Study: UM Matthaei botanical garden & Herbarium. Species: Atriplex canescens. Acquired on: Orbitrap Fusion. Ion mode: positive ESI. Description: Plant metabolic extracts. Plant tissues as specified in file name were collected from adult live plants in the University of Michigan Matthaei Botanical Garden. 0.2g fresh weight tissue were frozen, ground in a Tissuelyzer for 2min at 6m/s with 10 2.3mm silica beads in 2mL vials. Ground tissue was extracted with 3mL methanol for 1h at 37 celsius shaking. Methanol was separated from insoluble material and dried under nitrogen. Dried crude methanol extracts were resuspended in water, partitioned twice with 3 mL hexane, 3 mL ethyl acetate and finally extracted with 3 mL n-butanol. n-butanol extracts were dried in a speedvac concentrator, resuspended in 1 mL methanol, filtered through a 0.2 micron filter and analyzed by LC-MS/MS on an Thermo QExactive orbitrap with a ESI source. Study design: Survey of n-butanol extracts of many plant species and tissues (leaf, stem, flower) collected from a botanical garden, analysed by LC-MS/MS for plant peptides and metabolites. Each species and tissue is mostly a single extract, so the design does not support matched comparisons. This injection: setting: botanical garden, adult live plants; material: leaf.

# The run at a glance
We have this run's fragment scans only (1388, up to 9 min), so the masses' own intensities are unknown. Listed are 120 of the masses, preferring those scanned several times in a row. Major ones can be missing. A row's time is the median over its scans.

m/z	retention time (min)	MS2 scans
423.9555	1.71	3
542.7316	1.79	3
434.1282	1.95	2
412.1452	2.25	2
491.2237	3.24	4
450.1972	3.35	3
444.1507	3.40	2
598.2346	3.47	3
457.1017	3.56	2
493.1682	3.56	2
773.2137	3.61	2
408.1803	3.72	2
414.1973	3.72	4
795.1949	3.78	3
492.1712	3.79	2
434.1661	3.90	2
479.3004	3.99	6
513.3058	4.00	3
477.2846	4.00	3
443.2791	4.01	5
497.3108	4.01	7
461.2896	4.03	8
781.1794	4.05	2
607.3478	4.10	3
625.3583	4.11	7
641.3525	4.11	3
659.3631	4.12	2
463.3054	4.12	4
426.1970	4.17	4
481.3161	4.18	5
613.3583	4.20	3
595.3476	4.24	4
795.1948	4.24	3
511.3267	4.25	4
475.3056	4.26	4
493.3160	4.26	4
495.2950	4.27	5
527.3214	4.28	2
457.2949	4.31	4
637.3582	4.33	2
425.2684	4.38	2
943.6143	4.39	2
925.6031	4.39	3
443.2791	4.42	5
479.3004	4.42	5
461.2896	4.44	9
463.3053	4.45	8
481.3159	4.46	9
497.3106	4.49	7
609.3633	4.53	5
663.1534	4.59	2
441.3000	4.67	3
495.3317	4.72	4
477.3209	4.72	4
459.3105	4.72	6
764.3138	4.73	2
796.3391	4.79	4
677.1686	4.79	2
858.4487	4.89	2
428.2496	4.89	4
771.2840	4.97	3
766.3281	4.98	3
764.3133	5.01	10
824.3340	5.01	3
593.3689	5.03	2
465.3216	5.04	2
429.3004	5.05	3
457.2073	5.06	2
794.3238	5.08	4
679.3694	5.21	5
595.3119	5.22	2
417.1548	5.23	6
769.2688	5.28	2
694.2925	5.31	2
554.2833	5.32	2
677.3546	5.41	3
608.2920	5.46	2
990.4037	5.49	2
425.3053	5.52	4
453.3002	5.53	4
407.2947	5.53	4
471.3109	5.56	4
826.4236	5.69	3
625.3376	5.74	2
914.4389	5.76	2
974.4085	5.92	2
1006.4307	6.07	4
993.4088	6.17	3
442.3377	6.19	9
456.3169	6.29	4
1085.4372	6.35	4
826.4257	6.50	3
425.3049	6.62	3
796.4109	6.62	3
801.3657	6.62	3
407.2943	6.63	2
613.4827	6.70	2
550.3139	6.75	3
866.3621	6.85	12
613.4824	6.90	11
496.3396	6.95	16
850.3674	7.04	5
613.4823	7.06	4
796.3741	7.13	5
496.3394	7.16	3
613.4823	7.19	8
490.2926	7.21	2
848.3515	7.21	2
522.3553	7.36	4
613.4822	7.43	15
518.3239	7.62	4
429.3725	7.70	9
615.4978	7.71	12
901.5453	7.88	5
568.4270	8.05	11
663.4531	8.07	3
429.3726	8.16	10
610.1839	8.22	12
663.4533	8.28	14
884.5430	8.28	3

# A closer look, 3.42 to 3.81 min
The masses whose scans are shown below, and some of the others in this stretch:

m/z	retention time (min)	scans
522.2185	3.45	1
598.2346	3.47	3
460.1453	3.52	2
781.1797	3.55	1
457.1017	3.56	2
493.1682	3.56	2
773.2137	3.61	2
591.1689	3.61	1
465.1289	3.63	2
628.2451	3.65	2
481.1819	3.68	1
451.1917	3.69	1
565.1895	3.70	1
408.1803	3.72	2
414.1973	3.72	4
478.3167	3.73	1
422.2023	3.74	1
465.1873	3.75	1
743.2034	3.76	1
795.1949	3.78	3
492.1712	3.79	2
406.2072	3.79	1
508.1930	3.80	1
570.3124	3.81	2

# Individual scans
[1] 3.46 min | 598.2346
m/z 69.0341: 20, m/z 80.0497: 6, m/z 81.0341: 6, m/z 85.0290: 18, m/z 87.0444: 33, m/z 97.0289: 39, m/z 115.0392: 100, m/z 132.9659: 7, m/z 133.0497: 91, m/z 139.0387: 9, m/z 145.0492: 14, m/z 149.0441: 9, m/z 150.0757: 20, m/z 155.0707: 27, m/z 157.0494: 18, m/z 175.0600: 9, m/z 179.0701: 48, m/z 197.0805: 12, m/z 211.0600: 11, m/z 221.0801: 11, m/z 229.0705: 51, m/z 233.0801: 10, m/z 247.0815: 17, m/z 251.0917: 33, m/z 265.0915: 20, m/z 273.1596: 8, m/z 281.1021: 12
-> Ion C24H40NO16+, likely [M+NH4]+ of C24H36O16; structure open. Confidence 0.98.

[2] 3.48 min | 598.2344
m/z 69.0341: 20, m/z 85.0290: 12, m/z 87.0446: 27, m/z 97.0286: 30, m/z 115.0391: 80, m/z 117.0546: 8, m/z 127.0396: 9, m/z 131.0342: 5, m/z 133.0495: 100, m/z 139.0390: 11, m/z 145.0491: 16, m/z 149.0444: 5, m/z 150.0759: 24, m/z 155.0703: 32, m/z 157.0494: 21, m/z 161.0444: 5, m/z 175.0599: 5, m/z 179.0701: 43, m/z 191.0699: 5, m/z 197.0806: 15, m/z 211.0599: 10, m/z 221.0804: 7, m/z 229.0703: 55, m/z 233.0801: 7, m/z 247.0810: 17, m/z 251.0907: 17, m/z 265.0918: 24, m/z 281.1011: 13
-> The ion is C24H40NO16+. Confidence 0.99.

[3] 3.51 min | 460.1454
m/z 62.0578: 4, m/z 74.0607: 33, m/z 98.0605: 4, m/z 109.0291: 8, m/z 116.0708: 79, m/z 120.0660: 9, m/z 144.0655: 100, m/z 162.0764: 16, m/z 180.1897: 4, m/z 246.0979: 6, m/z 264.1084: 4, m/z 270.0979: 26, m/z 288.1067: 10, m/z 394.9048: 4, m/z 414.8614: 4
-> Assigned product ions: 288.1067 C12H18NO7+, 270.0979 C12H16NO6+, 162.0764 C6H12NO4+, 144.0655 C6H10NO3+, 116.0708 C5H10NO2+, 74.0607 C3H8NO+. The ion is C19H26NO12+. Confidence 0.96.

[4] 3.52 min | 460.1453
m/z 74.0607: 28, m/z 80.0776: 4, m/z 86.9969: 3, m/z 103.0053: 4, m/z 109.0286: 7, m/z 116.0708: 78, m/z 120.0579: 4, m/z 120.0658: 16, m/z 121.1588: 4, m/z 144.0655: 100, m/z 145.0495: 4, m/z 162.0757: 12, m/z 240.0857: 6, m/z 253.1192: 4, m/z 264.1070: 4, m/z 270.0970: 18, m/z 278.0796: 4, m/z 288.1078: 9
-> The ion is C19H26NO12+. Confidence 0.96.

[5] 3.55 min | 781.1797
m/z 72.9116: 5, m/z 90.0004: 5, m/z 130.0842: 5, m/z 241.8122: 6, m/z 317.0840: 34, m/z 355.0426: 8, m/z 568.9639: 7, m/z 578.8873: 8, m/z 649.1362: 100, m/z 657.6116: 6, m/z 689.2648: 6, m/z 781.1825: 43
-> Tentative composition C32H38NaO21+. Confidence 0.87.

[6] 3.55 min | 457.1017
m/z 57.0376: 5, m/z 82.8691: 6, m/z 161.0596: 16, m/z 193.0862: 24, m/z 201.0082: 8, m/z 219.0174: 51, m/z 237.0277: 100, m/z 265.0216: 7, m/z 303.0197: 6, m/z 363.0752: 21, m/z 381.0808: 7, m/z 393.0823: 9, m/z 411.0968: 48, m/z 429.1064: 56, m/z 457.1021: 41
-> Likely metal adduct ion. Confidence 0.77.

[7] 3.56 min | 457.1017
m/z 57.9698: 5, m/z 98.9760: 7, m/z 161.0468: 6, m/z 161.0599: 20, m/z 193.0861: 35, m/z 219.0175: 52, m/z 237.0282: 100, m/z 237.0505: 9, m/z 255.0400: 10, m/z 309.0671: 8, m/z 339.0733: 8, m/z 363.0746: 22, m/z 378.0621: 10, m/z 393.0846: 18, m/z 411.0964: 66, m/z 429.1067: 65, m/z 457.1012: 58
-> Likely metal adduct ion. Confidence 0.77.

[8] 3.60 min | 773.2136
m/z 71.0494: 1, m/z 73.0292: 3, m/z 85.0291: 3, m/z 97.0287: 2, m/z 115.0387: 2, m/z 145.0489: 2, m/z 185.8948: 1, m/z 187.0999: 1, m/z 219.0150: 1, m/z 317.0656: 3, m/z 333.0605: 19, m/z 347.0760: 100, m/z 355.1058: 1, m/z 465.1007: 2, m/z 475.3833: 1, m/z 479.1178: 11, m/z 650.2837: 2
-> Ion C33H41O21+, likely [M+H]+ of C33H40O21; structure open. Confidence 0.96.

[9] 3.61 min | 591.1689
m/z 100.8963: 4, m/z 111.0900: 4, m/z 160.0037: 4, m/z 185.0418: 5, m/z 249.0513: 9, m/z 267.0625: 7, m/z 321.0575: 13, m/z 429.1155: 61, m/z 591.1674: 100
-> Tentatively O=C(OCc1ccccc1)c1c(OC2OC(CO)C(O)C(O)C2O)cccc1OC1OC(CO)C(O)C(O)C1O or a related isomer (C26H32O14, [M+Na]+). Confidence 0.51.
Structure candidates for C26H32O14 [M+Na]+, most likely first:
  O=C(OCc1ccccc1)c1c(OC2OC(CO)C(O)C(O)C2O)cccc1OC1OC(CO)C(O)C(O)C1O, p=12%
  O=C(OCc1ccccc1)c1cccc(OC2OC(CO)C(O)C(O)C2O)c1OC1OC(CO)C(O)C(O)C1O, p=11%
  none of these, p=77%

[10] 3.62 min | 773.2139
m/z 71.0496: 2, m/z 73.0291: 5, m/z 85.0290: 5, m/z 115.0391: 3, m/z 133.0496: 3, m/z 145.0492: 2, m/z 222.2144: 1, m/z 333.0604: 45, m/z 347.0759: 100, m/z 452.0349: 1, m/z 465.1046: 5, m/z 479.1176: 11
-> Assigned ions: 479.1176 C22H23O12+, 347.0759 C17H15O8+, 333.0604 C16H13O8+, 73.0291 C3H5O2+. Ion C33H41O21+, likely [M+H]+ of C33H40O21; structure open. Confidence 0.96.

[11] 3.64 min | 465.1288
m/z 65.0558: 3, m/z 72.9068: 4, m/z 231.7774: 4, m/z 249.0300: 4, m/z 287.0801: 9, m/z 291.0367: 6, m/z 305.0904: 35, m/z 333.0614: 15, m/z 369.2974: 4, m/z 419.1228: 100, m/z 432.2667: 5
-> Likely metal adduct ion. Confidence 0.65.

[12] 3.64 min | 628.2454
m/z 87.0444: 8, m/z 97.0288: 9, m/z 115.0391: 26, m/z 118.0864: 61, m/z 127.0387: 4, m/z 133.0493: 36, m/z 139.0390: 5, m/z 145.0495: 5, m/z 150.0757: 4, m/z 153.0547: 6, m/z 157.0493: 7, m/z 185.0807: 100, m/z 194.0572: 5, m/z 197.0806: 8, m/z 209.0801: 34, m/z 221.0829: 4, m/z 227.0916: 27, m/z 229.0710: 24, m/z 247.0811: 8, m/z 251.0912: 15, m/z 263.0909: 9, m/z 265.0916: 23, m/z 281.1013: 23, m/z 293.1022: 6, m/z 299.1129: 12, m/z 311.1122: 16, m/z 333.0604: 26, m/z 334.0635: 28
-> The ion is C25H42NO17+. Confidence 1.00.

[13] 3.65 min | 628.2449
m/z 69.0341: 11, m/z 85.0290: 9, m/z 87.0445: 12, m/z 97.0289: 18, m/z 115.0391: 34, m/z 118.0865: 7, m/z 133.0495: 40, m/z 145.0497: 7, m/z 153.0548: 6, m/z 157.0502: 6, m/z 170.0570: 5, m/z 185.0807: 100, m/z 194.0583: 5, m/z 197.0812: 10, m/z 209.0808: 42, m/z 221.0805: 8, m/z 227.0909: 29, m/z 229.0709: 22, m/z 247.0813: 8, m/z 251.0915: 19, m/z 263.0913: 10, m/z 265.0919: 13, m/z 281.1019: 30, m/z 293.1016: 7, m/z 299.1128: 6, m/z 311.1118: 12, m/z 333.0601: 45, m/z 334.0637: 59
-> Fragment formulas: 334.0637 C8H16NO13+, 333.0601 C16H13O8+, 185.0807 C9H13O4+. The ion is C25H42NO17+. Confidence 1.00.

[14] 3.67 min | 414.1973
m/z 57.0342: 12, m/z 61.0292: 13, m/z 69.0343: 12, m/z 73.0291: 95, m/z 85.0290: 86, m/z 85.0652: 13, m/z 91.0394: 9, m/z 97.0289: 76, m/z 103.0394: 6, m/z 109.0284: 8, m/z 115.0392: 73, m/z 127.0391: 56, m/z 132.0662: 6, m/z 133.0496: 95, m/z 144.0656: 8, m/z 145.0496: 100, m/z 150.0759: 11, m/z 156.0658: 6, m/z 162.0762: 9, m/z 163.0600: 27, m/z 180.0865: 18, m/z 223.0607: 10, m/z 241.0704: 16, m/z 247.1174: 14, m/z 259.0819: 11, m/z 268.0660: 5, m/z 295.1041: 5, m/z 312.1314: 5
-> Ion C16H32NO11+, likely [M+NH4]+ of C16H28O11; structure open. Confidence 1.00.
Structure candidates for C16H28O11 [M+NH4]+, most likely first:
  CC(C)CC(=O)OC1OC(COC2OCC(O)C(O)C2O)C(O)C(O)C1O (in silico), p=13%
  CCC(C)C(=O)OC1OC(COC2OCC(O)C(O)C2O)C(O)C(O)C1O, p=6%
  none of these, p=81%

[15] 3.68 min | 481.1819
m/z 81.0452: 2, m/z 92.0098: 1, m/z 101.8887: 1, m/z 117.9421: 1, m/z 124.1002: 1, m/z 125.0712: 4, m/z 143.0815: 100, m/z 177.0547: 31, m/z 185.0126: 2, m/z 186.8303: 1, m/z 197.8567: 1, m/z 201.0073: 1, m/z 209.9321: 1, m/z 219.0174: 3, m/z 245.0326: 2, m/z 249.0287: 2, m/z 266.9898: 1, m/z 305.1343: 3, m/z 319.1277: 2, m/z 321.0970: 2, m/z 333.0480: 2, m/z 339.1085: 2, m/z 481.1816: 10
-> Candidate ion formulas, none certain: C22H29N2O10+, score 0.39. Low-mass fragments fit 143.0815 C6H11N2O2+.

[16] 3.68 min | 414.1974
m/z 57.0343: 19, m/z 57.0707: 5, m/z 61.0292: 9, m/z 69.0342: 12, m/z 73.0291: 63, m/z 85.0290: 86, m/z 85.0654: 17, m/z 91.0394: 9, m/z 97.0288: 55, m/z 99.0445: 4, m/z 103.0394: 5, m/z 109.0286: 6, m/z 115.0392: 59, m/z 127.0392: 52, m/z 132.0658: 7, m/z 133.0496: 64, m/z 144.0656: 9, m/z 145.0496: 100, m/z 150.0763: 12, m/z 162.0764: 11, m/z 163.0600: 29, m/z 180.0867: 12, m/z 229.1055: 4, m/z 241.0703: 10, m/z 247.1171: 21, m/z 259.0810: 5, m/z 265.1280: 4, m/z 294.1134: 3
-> Ion C16H32NO11+, likely [M+NH4]+ of C16H28O11; structure open. Confidence 1.00. Likely class: Fatty Acyls.
Structure candidates for C16H28O11 [M+NH4]+, most likely first:
  CC(C)CC(=O)OC1OC(COC2OCC(O)C(O)C2O)C(O)C(O)C1O (in silico), p=13%
  CCC(C)C(=O)OC1OC(COC2OCC(O)C(O)C2O)C(O)C(O)C1O, p=6%
  none of these, p=81%

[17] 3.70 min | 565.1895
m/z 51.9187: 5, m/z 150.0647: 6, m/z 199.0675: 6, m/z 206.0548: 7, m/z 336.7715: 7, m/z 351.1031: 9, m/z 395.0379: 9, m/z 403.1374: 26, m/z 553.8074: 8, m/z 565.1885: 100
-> Tentative composition C25H34NaO13+. A better scan would help confirm this.

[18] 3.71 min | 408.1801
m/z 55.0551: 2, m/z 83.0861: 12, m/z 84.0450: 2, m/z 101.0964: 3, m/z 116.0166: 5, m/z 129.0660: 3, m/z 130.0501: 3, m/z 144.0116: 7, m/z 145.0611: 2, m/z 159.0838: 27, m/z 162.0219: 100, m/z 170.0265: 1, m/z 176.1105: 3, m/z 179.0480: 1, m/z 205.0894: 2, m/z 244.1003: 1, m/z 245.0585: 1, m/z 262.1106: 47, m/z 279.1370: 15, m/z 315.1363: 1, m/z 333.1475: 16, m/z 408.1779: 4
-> Ion C16H30N3O7S+, likely [M+H]+ of C16H29N3O7S; structure open. Confidence 1.00. Likely class: Carboxylic acids and derivatives.

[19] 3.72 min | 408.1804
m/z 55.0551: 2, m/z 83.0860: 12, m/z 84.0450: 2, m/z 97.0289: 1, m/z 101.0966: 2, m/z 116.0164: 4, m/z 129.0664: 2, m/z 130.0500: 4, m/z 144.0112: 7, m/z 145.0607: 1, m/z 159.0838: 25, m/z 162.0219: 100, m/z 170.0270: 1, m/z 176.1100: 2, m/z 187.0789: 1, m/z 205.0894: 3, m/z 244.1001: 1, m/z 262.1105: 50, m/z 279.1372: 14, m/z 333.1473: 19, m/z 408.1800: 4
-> Ion C16H30N3O7S+, likely [M+H]+ of C16H29N3O7S; structure open. Confidence 1.00.

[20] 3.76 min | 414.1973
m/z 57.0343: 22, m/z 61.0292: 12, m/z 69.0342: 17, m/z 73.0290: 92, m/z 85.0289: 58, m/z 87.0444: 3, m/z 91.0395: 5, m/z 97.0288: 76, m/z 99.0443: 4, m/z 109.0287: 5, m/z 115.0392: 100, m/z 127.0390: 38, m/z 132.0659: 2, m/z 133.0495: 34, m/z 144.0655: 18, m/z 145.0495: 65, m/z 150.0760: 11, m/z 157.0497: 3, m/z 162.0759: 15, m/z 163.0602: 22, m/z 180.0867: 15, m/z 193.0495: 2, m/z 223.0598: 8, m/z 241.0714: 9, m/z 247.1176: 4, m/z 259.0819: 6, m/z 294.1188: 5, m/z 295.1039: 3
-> Fragment formulas: 145.0495 C6H9O4+, 127.0390 C6H7O3+, 115.0392 C5H7O3+, 97.0288 C5H5O2+, 85.0289 C4H5O2+, 73.0290 C3H5O2+. Level 3: related to the [M+NH4]+ ion of 3-Hexenylvicianoside, CCC=CCCOC1OC(COC2OCC(O)C(O)C2O)C(O)C(O)C1O, with +O -CH2 (+1.9793 Da). So [M+NH4]+ of C16H28O11. Treat the relationship as a lead only.

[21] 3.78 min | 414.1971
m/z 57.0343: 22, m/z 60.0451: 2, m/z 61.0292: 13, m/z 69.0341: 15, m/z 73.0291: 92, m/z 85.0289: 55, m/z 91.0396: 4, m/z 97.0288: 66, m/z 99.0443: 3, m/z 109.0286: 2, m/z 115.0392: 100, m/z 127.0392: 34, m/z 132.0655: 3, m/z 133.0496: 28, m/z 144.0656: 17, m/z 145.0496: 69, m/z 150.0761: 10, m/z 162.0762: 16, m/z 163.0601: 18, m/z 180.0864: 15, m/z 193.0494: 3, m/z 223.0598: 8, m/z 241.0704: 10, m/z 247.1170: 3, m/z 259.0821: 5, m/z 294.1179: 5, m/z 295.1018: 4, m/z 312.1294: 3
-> Ion C16H32NO11+, likely [M+NH4]+ of C16H28O11; structure open. Confidence 1.00.
Structure candidates for C16H28O11 [M+NH4]+, most likely first:
  CC(C)CC(=O)OC1OC(COC2OCC(O)C(O)C2O)C(O)C(O)C1O (in silico), p=13%
  CCC(C)C(=O)OC1OC(COC2OCC(O)C(O)C2O)C(O)C(O)C1O, p=6%
  none of these, p=81%

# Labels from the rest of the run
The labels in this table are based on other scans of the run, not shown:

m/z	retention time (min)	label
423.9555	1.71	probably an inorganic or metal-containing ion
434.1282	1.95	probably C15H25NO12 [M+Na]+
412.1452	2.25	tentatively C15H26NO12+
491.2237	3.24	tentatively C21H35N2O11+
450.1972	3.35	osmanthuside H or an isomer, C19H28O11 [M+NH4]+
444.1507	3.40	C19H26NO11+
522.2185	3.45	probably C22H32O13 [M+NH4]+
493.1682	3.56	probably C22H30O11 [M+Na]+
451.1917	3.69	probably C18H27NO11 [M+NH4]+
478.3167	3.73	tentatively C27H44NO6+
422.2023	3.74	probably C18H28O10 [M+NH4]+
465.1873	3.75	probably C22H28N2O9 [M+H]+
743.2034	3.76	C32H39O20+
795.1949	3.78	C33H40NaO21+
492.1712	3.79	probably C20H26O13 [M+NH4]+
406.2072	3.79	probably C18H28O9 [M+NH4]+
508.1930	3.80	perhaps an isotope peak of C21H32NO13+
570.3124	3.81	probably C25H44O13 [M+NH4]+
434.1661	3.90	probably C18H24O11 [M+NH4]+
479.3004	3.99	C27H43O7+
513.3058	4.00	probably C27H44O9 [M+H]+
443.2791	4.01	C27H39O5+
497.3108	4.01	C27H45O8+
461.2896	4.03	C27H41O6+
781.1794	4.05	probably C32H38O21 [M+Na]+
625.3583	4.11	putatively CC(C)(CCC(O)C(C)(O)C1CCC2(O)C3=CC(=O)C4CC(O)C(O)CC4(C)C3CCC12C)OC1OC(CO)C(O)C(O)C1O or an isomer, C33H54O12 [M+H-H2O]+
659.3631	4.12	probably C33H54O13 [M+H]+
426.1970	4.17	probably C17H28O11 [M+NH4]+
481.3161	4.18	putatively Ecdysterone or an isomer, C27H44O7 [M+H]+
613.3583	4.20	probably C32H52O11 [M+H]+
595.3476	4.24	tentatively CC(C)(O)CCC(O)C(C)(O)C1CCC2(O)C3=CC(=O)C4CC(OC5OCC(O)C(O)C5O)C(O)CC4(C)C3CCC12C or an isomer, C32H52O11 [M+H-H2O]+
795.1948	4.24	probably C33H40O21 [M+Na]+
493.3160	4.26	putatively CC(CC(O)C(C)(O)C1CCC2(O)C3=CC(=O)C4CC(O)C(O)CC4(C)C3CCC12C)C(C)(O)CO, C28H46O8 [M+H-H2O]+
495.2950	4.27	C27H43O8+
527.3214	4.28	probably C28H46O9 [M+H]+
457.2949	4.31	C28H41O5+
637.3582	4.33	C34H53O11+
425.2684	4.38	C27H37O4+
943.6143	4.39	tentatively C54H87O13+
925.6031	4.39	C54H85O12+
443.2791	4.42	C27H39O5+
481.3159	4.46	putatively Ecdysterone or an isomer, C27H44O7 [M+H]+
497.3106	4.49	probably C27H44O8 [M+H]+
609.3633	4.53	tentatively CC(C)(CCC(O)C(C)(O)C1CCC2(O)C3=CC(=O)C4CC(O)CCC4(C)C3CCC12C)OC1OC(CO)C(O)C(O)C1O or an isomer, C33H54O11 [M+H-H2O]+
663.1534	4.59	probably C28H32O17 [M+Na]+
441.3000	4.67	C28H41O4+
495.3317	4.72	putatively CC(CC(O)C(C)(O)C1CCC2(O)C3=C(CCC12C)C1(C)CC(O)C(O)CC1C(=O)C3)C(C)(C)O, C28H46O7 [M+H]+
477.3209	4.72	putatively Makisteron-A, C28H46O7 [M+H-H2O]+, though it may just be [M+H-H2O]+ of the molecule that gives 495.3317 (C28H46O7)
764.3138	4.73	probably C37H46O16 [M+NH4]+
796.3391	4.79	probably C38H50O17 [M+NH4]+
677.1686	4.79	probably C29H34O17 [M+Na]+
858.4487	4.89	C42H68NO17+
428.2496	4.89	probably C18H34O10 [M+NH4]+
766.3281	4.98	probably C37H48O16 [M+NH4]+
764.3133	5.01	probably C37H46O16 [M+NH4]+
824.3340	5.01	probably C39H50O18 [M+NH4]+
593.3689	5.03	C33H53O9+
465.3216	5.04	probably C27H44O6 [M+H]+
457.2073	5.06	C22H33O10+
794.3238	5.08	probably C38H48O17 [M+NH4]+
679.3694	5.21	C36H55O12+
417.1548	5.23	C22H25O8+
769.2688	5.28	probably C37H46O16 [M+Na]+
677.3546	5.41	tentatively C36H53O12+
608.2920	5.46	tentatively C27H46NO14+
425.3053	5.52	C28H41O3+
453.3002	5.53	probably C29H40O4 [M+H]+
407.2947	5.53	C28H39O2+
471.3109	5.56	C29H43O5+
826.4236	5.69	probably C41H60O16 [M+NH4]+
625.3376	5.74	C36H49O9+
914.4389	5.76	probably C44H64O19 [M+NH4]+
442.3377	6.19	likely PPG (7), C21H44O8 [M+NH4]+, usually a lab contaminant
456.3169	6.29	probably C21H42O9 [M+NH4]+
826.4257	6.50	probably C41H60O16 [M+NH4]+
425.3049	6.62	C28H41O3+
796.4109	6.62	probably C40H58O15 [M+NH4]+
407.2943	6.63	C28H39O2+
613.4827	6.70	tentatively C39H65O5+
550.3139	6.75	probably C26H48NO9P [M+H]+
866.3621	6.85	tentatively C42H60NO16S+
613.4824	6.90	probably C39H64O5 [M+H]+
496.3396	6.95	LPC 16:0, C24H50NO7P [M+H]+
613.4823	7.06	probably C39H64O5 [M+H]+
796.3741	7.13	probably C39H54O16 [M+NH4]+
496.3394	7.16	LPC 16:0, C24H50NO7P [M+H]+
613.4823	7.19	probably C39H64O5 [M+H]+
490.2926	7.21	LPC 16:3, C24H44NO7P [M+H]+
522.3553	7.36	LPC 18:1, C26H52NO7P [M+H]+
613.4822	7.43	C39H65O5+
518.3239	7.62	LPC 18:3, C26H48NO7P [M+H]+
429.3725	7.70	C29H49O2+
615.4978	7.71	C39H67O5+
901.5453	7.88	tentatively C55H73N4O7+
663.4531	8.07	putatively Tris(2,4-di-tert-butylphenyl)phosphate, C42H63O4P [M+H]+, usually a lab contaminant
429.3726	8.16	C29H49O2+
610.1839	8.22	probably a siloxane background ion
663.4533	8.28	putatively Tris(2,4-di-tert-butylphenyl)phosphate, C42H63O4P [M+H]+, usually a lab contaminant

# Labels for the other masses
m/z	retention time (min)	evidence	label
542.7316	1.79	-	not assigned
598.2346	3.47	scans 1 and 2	probably C24H36O16 [M+NH4]+
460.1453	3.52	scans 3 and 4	C19H26NO12+
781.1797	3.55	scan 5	tentatively C32H38NaO21+
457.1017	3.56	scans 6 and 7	probably a metal adduct ion
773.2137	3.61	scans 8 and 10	probably C33H40O21 [M+H]+
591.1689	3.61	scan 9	tentatively O=C(OCc1ccccc1)c1c(OC2OC(CO)C(O)C(O)C2O)cccc1OC1OC(CO)C(O)C(O)C1O or an isomer, C26H32O14 [M+Na]+
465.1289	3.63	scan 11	probably a metal adduct ion
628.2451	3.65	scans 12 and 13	C25H42NO17+
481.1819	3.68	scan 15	not assigned
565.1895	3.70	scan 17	tentatively C25H34NaO13+
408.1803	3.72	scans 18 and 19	probably C16H29N3O7S [M+H]+
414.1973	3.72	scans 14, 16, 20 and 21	probably C16H28O11 [M+NH4]+
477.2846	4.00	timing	probably [M+H-2H2O]+ of the molecule that gives 513.3058 (C27H44O9)
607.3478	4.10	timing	probably [M+H-2H2O]+ of the molecule that gives 625.3583 (C33H54O12)
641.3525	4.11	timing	probably [M+H-H2O]+ of the molecule that gives 659.3631 (C33H54O13)
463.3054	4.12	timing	probably [M+H-H2O]+ of the molecule that gives 481.3161 (putatively Ecdysterone or an isomer)
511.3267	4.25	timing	probably [M+H]+ of the molecule that gives 493.3160 (C28H46O8)
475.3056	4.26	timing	probably [M+H-2H2O]+ of the molecule that gives 493.3160 (C28H46O8)
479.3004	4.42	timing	probably [M+H-H2O]+ of the molecule that gives 497.3106 (C27H44O8)
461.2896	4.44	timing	probably [M+H-2H2O]+ of the molecule that gives 497.3106 (C27H44O8)
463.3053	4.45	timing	probably [M+H-H2O]+ of the molecule that gives 481.3159 (putatively Ecdysterone or an isomer)
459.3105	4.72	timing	probably [M+H-2H2O]+ of the molecule that gives 495.3317 (C28H46O7)
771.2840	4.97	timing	probably [M+Na]+ of the molecule that gives 766.3281 (C37H48O16)
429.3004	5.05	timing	probably [M+H-2H2O]+ of the molecule that gives 465.3216 (C27H44O6)
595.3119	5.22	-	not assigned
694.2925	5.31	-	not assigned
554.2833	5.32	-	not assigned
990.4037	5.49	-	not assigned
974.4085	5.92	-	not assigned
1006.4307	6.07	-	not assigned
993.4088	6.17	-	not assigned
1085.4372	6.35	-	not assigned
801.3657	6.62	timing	probably [M+Na]+ of the molecule that gives 796.4109 (C40H58O15)
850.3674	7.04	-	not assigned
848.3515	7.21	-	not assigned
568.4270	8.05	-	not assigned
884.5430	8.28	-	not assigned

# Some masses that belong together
- At 4.00 min, 2 masses probably come from one molecule, C27H44O9: 513.3058 [M+H]+ and 477.2846 [M+H-2H2O]+.
- At 4.11 min, 2 masses probably come from one molecule, putatively CC(C)(CCC(O)C(C)(O)C1CCC2(O)C3=CC(=O)C4CC(O)C(O)CC4(C)C3CCC12C)OC1OC(CO)C(O)C(O)C1O or an isomer (C33H54O12): 625.3583 [M+H-H2O]+ and 607.3478 [M+H-2H2O]+.
- At 4.12 min, 2 masses probably come from one molecule, C33H54O13: 659.3631 [M+H]+ and 641.3525 [M+H-H2O]+.
- At 4.18 min, 2 masses probably come from one molecule, putatively Ecdysterone or an isomer (C27H44O7): 481.3161 [M+H]+ and 463.3054 [M+H-H2O]+.
- At 4.26 min, 3 masses probably come from one molecule, putatively CC(CC(O)C(C)(O)C1CCC2(O)C3=CC(=O)C4CC(O)C(O)CC4(C)C3CCC12C)C(C)(O)CO (C28H46O8): 493.3160 [M+H-H2O]+, 511.3267 [M+H]+ and 475.3056 [M+H-2H2O]+.
- At 4.46 min, 2 masses probably come from one molecule, putatively Ecdysterone or an isomer (C27H44O7): 481.3159 [M+H]+ and 463.3053 [M+H-H2O]+.
- At 4.49 min, 3 masses probably come from one molecule, C27H44O8: 497.3106 [M+H]+, 479.3004 [M+H-H2O]+ and 461.2896 [M+H-2H2O]+.
- At 4.72 min, 2 masses probably come from one molecule, putatively CC(CC(O)C(C)(O)C1CCC2(O)C3=C(CCC12C)C1(C)CC(O)C(O)CC1C(=O)C3)C(C)(C)O (C28H46O7): 495.3317 [M+H]+ and 459.3105 [M+H-2H2O]+.
- At 4.98 min, 2 masses probably come from one molecule, C37H48O16: 766.3281 [M+NH4]+ and 771.2840 [M+Na]+.
- At 5.04 min, 2 masses probably come from one molecule, C27H44O6: 465.3216 [M+H]+ and 429.3004 [M+H-2H2O]+.
- At 6.62 min, 2 masses probably come from one molecule, C40H58O15: 796.4109 [M+NH4]+ and 801.3657 [M+Na]+.